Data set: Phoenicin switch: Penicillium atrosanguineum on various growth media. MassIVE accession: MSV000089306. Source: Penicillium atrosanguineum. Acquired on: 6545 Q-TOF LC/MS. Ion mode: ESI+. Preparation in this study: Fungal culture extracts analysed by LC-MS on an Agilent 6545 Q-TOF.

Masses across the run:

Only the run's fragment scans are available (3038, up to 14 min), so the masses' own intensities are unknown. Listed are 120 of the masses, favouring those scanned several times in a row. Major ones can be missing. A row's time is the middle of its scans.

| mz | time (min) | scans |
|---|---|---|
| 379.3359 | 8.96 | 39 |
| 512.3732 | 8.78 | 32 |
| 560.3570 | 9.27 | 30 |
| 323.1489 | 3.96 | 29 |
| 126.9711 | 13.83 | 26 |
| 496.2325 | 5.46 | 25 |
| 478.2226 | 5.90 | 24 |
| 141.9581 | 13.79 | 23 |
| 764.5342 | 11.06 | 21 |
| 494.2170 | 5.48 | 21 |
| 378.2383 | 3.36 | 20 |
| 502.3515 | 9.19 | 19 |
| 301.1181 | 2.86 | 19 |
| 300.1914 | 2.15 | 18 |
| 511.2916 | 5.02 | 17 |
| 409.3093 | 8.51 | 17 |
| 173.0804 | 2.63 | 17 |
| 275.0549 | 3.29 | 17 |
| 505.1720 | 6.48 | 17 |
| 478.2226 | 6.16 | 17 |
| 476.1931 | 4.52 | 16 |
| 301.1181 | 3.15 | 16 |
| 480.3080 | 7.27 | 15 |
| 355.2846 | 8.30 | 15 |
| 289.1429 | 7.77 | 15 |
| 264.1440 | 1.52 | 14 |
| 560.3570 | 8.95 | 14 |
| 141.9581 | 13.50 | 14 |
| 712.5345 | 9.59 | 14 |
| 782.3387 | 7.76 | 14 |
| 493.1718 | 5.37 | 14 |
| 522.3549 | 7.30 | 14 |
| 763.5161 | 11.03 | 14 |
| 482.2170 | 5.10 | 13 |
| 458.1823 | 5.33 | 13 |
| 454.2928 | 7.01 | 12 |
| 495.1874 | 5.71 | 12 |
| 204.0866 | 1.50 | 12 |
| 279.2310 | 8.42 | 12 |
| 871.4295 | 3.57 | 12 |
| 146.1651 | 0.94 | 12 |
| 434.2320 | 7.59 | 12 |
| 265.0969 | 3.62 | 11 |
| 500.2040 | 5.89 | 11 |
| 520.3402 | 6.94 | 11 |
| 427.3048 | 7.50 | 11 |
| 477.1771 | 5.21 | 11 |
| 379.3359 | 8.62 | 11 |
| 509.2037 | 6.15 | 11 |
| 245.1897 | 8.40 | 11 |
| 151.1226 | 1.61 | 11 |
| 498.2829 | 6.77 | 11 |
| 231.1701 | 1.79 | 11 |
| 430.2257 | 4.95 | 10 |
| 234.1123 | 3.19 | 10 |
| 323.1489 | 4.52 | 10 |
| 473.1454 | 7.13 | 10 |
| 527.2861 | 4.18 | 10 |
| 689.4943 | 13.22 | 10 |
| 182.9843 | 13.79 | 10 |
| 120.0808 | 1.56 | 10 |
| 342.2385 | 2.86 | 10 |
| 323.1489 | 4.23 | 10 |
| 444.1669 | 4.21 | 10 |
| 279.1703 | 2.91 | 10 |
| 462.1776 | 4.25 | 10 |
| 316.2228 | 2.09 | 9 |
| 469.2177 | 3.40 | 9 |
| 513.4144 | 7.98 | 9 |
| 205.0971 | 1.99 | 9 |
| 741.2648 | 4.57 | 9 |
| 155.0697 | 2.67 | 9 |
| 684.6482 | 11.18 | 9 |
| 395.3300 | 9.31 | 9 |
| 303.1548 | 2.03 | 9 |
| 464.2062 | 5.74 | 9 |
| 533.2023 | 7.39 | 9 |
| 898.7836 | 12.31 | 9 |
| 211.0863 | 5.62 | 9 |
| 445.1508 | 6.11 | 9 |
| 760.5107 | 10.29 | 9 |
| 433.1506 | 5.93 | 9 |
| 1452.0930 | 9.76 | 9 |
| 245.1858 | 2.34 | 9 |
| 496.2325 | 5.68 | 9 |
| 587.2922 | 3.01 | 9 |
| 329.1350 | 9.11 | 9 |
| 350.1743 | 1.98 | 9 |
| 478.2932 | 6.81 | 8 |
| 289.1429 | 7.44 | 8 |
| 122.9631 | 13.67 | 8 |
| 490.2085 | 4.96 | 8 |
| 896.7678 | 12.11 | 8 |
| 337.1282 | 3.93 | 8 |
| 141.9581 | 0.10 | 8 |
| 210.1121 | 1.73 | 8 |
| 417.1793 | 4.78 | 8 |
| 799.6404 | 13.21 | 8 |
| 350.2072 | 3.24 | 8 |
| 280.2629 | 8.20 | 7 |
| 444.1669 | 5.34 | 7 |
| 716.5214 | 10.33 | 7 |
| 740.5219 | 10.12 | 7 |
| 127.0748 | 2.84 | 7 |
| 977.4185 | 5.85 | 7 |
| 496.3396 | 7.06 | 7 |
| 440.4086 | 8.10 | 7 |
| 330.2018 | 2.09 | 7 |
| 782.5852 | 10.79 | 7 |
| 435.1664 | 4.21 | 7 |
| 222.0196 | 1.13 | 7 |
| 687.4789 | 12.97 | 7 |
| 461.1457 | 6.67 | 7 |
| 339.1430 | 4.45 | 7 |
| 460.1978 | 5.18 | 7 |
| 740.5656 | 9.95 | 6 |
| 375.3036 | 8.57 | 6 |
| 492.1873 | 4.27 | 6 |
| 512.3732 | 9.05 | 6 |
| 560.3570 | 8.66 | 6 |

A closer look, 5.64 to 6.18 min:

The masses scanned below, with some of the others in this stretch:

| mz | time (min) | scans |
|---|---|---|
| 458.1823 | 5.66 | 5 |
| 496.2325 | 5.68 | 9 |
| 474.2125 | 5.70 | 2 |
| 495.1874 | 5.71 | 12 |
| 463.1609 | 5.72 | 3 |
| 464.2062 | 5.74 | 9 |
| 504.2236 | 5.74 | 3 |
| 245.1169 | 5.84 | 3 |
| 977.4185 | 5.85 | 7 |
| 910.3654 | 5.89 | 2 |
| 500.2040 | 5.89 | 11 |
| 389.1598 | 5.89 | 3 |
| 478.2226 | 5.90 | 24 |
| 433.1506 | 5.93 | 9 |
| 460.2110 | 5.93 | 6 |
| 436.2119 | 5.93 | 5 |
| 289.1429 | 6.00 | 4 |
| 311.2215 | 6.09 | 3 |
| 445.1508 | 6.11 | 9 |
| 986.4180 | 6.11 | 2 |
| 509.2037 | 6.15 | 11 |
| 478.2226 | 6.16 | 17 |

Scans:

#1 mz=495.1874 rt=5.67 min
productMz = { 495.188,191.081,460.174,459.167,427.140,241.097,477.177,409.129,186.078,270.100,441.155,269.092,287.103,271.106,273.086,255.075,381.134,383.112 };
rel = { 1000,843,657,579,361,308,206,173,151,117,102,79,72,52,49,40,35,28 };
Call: C25H27N4O7+; most likely C25H26N4O7 as [M+H]+. No structure assigned. (p = 0.97).
Assigned peaks: 186.078 = C11H10N2O+•; 191.081 = C10H11N2O2+; 241.097 = C14H13N2O2+; 269.092 = C15H13N2O3+; 270.100 = C15H14N2O3+•; 287.103 = C15H15N2O4+; 427.140 = C24H19N4O4+; 441.155 = C25H21N4O4+ (3 H2O lost); 459.167 = C25H23N4O5+ (2 H2O lost); 460.174 = C25H24N4O5+•; 477.177 = C25H25N4O6+ (H2O lost); 495.188 = precursor

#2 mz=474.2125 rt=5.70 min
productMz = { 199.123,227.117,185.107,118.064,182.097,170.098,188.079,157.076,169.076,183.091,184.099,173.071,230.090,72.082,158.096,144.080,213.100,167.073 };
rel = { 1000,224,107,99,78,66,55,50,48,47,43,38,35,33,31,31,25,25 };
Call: Composition C26H28N5O4+; not identified further. (p = 0.95).
Assigned peaks: 118.064 = C8H8N+; 157.076 = C10H9N2+; 169.076 = C11H9N2+; 183.091 = C12H11N2+; 185.107 = C12H13N2+; 199.123 = C13H15N2+; 227.117 = C12H13N5+•

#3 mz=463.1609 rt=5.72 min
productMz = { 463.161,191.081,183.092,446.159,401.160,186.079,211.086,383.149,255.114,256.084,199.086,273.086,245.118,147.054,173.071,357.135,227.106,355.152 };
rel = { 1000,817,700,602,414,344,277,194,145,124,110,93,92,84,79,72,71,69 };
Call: C24H23N4O6+; most likely C24H22N4O6 as [M+H]+. No structure assigned. (p = 0.81).
Structure candidates for C24H22N4O6 [M+H]+, most likely first: CC(O)c1nc2ccccc2c(=O)n1C1CC2(OC1=O)c1ccccc1N1C(=O)C(C)N(O)C12 (in silico): 0.18; not listed: 0.82
Assigned peaks: 173.071 = C10H9N2O+; 183.092 = C12H11N2+; 186.079 = C11H10N2O+•; 191.081 = C10H11N2O2+; 199.086 = C12H11N2O+; 211.086 = C13H11N2O+; 227.106 = C15H15O2+; 245.118 = C15H17O3+; 255.114 = C15H15N2O2+; 256.084 = C14H12N2O3+•; 273.086 = C14H13N2O4+; 357.135 = C21H17N4O2+; 401.160 = C23H21N4O3+ (CH2O3 lost); 446.159 = C24H22N4O5+•; 463.161 = precursor

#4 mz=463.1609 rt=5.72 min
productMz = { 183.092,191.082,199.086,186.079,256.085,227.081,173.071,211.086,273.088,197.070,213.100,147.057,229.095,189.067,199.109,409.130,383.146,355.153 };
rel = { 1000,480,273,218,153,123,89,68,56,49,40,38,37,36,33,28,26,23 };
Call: C24H23N4O6+; most likely C24H22N4O6 as [M+H]+. No structure assigned. (p = 0.81).
Structure candidates for C24H22N4O6 [M+H]+, most likely first: CC(O)c1nc2ccccc2c(=O)n1C1CC2(OC1=O)c1ccccc1N1C(=O)C(C)N(O)C12 (in silico): 0.18; not listed: 0.82
Assigned peaks: 173.071 = C10H9N2O+; 183.092 = C12H11N2+; 186.079 = C11H10N2O+•; 191.082 = C10H11N2O2+; 197.070 = C12H9N2O+; 199.086 = C12H11N2O+; 211.086 = C13H11N2O+; 227.081 = C13H11N2O2+; 256.085 = C14H12N2O3+•

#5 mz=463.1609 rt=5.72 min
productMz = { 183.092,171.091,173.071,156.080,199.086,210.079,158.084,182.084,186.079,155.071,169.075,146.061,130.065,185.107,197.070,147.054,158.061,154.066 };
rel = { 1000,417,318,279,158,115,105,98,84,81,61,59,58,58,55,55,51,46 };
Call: Composition C24H23N4O6+; not identified further. (p = 0.94).
Assigned peaks: 130.065 = C9H8N+; 146.061 = C9H8NO+; 147.054 = C8H7N2O+; 154.066 = C11H8N+; 156.080 = C11H10N+; 158.084 = C10H10N2+•; 171.091 = C11H11N2+; 173.071 = C10H9N2O+; 183.092 = C12H11N2+; 185.107 = C12H13N2+; 197.070 = C12H9N2O+; 199.086 = C12H11N2O+; 210.079 = C13H10N2O+•

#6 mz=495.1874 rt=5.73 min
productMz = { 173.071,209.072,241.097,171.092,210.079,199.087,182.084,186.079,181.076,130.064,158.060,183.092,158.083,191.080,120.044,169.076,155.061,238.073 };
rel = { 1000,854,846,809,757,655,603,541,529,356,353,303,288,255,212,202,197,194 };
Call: Likely calcium adduct ion: CaC15H38N3O10Cl+. (p = 0.53)

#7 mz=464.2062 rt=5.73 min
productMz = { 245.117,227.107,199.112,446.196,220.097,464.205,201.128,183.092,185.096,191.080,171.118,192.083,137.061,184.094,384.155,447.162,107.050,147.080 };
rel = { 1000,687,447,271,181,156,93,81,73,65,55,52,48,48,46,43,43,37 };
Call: C27H30NO6+; most likely C27H29NO6 as [M+H]+. No structure assigned. (p = 0.83).
Assigned peaks: 107.050 = C7H7O+; 171.118 = C13H15+; 185.096 = C13H13O+; 199.112 = C14H15O+; 201.128 = C14H17O+; 220.097 = C12H14NO3+; 227.107 = C15H15O2+; 245.117 = C15H17O3+; 446.196 = C27H28NO5+ (H2O lost); 464.205 = precursor

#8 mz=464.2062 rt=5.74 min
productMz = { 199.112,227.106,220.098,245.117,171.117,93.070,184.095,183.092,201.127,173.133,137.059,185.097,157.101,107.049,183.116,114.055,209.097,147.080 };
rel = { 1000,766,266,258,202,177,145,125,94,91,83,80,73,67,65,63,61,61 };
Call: Composition C27H30NO6+; not identified further. (p = 0.99).
Assigned peaks: 93.070 = C7H9+; 107.049 = C7H7O+; 114.055 = C5H8NO2+; 137.059 = C8H9O2+; 147.080 = C10H11O+; 157.101 = C12H13+; 171.117 = C13H15+; 173.133 = C13H17+; 183.116 = C14H15+; 185.097 = C13H13O+; 199.112 = C14H15O+; 201.127 = C14H17O+; 227.106 = C15H15O2+; 245.117 = C15H17O3+

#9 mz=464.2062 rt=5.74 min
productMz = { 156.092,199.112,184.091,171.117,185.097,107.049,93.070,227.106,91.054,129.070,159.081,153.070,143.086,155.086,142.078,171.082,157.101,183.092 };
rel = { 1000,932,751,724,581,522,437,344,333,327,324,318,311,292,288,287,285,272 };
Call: Tentative composition C27H30NO6+. (p = 0.84).
Assigned peaks: 91.054 = C7H7+; 93.070 = C7H9+; 107.049 = C7H7O+; 129.070 = C10H9+; 142.078 = C11H10+•; 143.086 = C11H11+; 153.070 = C12H9+; 155.086 = C12H11+; 156.092 = C12H12+•; 157.101 = C12H13+; 159.081 = C11H11O+; 171.117 = C13H15+; 185.097 = C13H13O+; 199.112 = C14H15O+; 227.106 = C15H15O2+

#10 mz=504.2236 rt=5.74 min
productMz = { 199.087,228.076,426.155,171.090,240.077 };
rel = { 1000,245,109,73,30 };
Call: C27H30N5O5+; most likely C27H29N5O5 as [M+H]+. No structure assigned. (p = 0.94).
Assigned peaks: 199.087 = C12H11N2O+; 228.076 = C12H10N3O2+; 426.155 = C24H20N5O3+

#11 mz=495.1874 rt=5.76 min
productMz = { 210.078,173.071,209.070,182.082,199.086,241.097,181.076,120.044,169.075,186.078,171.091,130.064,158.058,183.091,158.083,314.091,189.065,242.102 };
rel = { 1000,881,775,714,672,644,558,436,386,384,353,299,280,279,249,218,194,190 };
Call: Likely calcium adduct ion: CaC15H38N3O10Cl+. (p = 0.53)

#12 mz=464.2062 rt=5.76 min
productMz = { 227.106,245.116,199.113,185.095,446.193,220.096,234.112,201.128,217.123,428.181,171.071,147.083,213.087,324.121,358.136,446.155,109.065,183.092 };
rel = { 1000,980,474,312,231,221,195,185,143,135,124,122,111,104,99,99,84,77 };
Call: Tentative composition C27H30NO6+. This scan alone may not settle the call.

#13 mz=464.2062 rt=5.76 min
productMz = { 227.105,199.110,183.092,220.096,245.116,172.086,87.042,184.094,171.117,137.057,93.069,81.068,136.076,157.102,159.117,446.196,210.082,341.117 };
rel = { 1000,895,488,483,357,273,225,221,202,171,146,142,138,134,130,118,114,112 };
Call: Composition C27H30NO6+; not identified further. This scan alone may not settle the call.

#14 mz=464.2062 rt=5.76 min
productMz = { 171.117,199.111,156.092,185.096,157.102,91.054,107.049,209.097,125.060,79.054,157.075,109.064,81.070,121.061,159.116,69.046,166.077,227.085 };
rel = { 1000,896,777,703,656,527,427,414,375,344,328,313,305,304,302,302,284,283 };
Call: C27H30NO6+; most likely C27H29NO6 as [M+H]+. No structure assigned. This scan alone may not settle the call. (p = 0.80).
Assigned peaks: 79.054 = C6H7+; 81.070 = C6H9+; 91.054 = C7H7+; 107.049 = C7H7O+; 109.064 = C7H9O+; 125.060 = C7H9O2+; 156.092 = C12H12+•; 157.102 = C12H13+; 166.077 = C13H10+•; 171.117 = C13H15+; 185.096 = C13H13O+; 199.111 = C14H15O+; 227.085 = C18H11+

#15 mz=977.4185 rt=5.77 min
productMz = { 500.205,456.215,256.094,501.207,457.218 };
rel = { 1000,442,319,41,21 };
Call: Tentative composition C56H62N2NaO12+. (p = 0.64).
Assigned peaks: 256.094 = C13H15NNaO3+; 456.215 = C27H31NNaO4+

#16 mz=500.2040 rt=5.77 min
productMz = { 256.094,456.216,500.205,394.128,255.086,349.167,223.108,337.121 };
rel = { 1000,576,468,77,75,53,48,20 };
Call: Tentative composition C28H31NNaO6+. This ion alone may not settle the call. (p = 0.71).
Assigned peaks: 223.108 = C14H16NaO+; 255.086 = C12H15O6+; 256.094 = C13H15NNaO3+; 394.128 = C22H20NO6+; 456.216 = C27H31NNaO4+ (CO2 lost); 500.205 = precursor

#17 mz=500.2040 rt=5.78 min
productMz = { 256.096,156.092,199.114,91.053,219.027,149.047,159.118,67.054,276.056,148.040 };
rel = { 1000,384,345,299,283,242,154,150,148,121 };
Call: Tentative composition C28H31NNaO6+. This ion alone may not settle the call.

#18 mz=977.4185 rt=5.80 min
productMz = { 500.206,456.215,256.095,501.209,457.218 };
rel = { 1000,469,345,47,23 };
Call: Tentative composition C56H62N2NaO12+. (p = 0.64).
Assigned peaks: 256.095 = C13H15NNaO3+

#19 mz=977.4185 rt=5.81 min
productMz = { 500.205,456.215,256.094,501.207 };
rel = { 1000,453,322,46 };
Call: Tentative composition C56H62N2NaO12+. (p = 0.64).
Assigned peaks: 256.094 = C13H15NNaO3+; 456.215 = C27H31NNaO4+; 500.205 = C28H31NNaO6+

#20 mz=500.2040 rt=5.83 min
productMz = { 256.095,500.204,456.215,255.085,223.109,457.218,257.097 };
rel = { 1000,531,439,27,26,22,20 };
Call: Tentative composition C28H31NNaO6+. This ion alone may not settle the call. (p = 0.71).
Assigned peaks: 256.095 = C13H15NNaO3+; 456.215 = C27H31NNaO4+ (CO2 lost); 500.204 = precursor

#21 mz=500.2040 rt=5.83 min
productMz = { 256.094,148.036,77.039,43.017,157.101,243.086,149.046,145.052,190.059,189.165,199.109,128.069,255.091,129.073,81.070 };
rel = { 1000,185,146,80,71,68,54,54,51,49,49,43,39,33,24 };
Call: Tentative composition C28H31NNaO6+. This ion alone may not settle the call. (p = 0.71).
Assigned peaks: 43.017 = C2H3O+; 77.039 = C6H5+; 157.101 = C12H13+; 199.109 = C12H16NaO+; 243.086 = C11H15O6+; 256.094 = C13H15NNaO3+

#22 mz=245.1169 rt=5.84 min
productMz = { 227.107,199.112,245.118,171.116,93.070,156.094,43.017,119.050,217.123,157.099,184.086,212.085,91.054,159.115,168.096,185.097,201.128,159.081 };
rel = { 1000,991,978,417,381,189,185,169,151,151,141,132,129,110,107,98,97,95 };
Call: C15H17O3+; most likely C15H16O3 as [M+H]+. No structure assigned. (p = 0.76).
Assigned peaks: 91.054 = C7H7+; 93.070 = C7H9+; 156.094 = C12H12+•; 159.081 = C11H11O+ (C4H6O2 lost); 171.116 = C13H15+ (C2H2O3 lost); 199.112 = C14H15O+ (CH2O2 lost); 201.128 = C14H17O+ (CO2 lost); 217.123 = C14H17O2+ (CO lost); 227.107 = C15H15O2+ (H2O lost); 245.118 = precursor

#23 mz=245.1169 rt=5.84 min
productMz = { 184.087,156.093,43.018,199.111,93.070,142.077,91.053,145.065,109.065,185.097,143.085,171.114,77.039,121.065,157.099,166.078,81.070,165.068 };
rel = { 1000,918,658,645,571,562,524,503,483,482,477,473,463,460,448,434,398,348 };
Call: Composition C15H17O3+; not identified further. (p = 1.00).
Assigned peaks: 43.018 = C2H3O+; 77.039 = C6H5+; 81.070 = C6H9+; 91.053 = C7H7+; 93.070 = C7H9+; 109.065 = C7H9O+; 121.065 = C8H9O+; 142.077 = C11H10+•; 143.085 = C11H11+; 145.065 = C10H9O+; 156.093 = C12H12+•; 166.078 = C13H10+•; 185.097 = C13H13O+ (C2H4O2 lost)

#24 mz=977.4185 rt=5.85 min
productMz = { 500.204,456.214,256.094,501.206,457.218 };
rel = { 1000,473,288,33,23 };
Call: Tentative composition C56H62N2NaO12+. (p = 0.64).
Assigned peaks: 256.094 = C13H15NNaO3+; 456.214 = C27H31NNaO4+; 500.204 = C28H31NNaO6+

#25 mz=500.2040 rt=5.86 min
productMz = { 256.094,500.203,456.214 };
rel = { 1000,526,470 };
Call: Tentative composition C28H31NNaO6+. This ion alone may not settle the call. (p = 0.71).
Assigned peaks: 256.094 = C13H15NNaO3+; 456.214 = C27H31NNaO4+ (CO2 lost); 500.203 = precursor

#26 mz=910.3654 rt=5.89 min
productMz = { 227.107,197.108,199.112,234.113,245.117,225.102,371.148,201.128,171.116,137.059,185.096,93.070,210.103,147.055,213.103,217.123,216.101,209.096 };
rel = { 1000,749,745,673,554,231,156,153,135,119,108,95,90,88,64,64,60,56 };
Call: Low-mass fragments fit 171.116 C13H15+, 93.070 C7H9+. Formula: undetermined. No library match.

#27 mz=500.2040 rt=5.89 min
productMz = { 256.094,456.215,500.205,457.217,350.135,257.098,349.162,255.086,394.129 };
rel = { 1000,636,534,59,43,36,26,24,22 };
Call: Tentative composition C28H31NNaO6+. This ion alone may not settle the call. (p = 0.71).
Assigned peaks: 256.094 = C13H15NNaO3+; 456.215 = C27H31NNaO4+ (CO2 lost); 500.205 = precursor

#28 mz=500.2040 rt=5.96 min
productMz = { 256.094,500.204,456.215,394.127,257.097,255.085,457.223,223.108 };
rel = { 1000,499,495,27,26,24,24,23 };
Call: Tentative composition C28H31NNaO6+. This ion alone may not settle the call. (p = 0.71).
Assigned peaks: 256.094 = C13H15NNaO3+; 456.215 = C27H31NNaO4+ (CO2 lost); 500.204 = precursor

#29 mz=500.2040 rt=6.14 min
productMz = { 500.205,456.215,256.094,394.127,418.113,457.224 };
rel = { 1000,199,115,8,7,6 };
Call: Tentative composition C28H31NNaO6+. (p = 0.77).
Assigned peaks: 256.094 = C13H15NNaO3+; 456.215 = C27H31NNaO4+ (CO2 lost); 500.205 = precursor

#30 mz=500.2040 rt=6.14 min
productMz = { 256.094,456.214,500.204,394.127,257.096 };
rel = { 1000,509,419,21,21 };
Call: Tentative composition C28H31NNaO6+. This ion alone may not settle the call. (p = 0.71).
Assigned peaks: 256.094 = C13H15NNaO3+; 456.214 = C27H31NNaO4+ (CO2 lost); 500.204 = precursor

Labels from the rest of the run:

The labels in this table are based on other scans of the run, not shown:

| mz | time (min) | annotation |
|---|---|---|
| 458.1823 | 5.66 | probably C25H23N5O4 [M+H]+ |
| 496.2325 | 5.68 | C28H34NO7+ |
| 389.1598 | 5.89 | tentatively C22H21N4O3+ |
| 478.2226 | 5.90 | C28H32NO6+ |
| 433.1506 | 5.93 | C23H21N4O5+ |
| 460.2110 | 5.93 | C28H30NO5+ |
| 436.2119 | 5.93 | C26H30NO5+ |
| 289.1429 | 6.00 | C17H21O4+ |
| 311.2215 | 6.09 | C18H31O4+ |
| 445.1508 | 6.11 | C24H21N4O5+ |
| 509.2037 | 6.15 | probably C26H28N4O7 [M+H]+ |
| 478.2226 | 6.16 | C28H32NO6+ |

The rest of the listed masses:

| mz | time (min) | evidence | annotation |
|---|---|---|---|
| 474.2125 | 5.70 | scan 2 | C26H28N5O4+ |
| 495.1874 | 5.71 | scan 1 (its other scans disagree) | probably C25H26N4O7 [M+H]+ |
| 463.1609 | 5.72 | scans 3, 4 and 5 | probably C24H22N4O6 [M+H]+ |
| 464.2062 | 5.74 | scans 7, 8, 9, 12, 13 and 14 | probably C27H29NO6 [M+H]+ |
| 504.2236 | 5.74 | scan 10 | probably C27H29N5O5 [M+H]+ |
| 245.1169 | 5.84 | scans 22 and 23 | probably C15H16O3 [M+H]+ |
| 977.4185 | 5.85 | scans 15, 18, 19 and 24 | tentatively C56H62N2NaO12+ |
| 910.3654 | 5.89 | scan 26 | unassigned |
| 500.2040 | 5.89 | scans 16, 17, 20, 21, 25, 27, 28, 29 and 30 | tentatively C28H31NNaO6+ |
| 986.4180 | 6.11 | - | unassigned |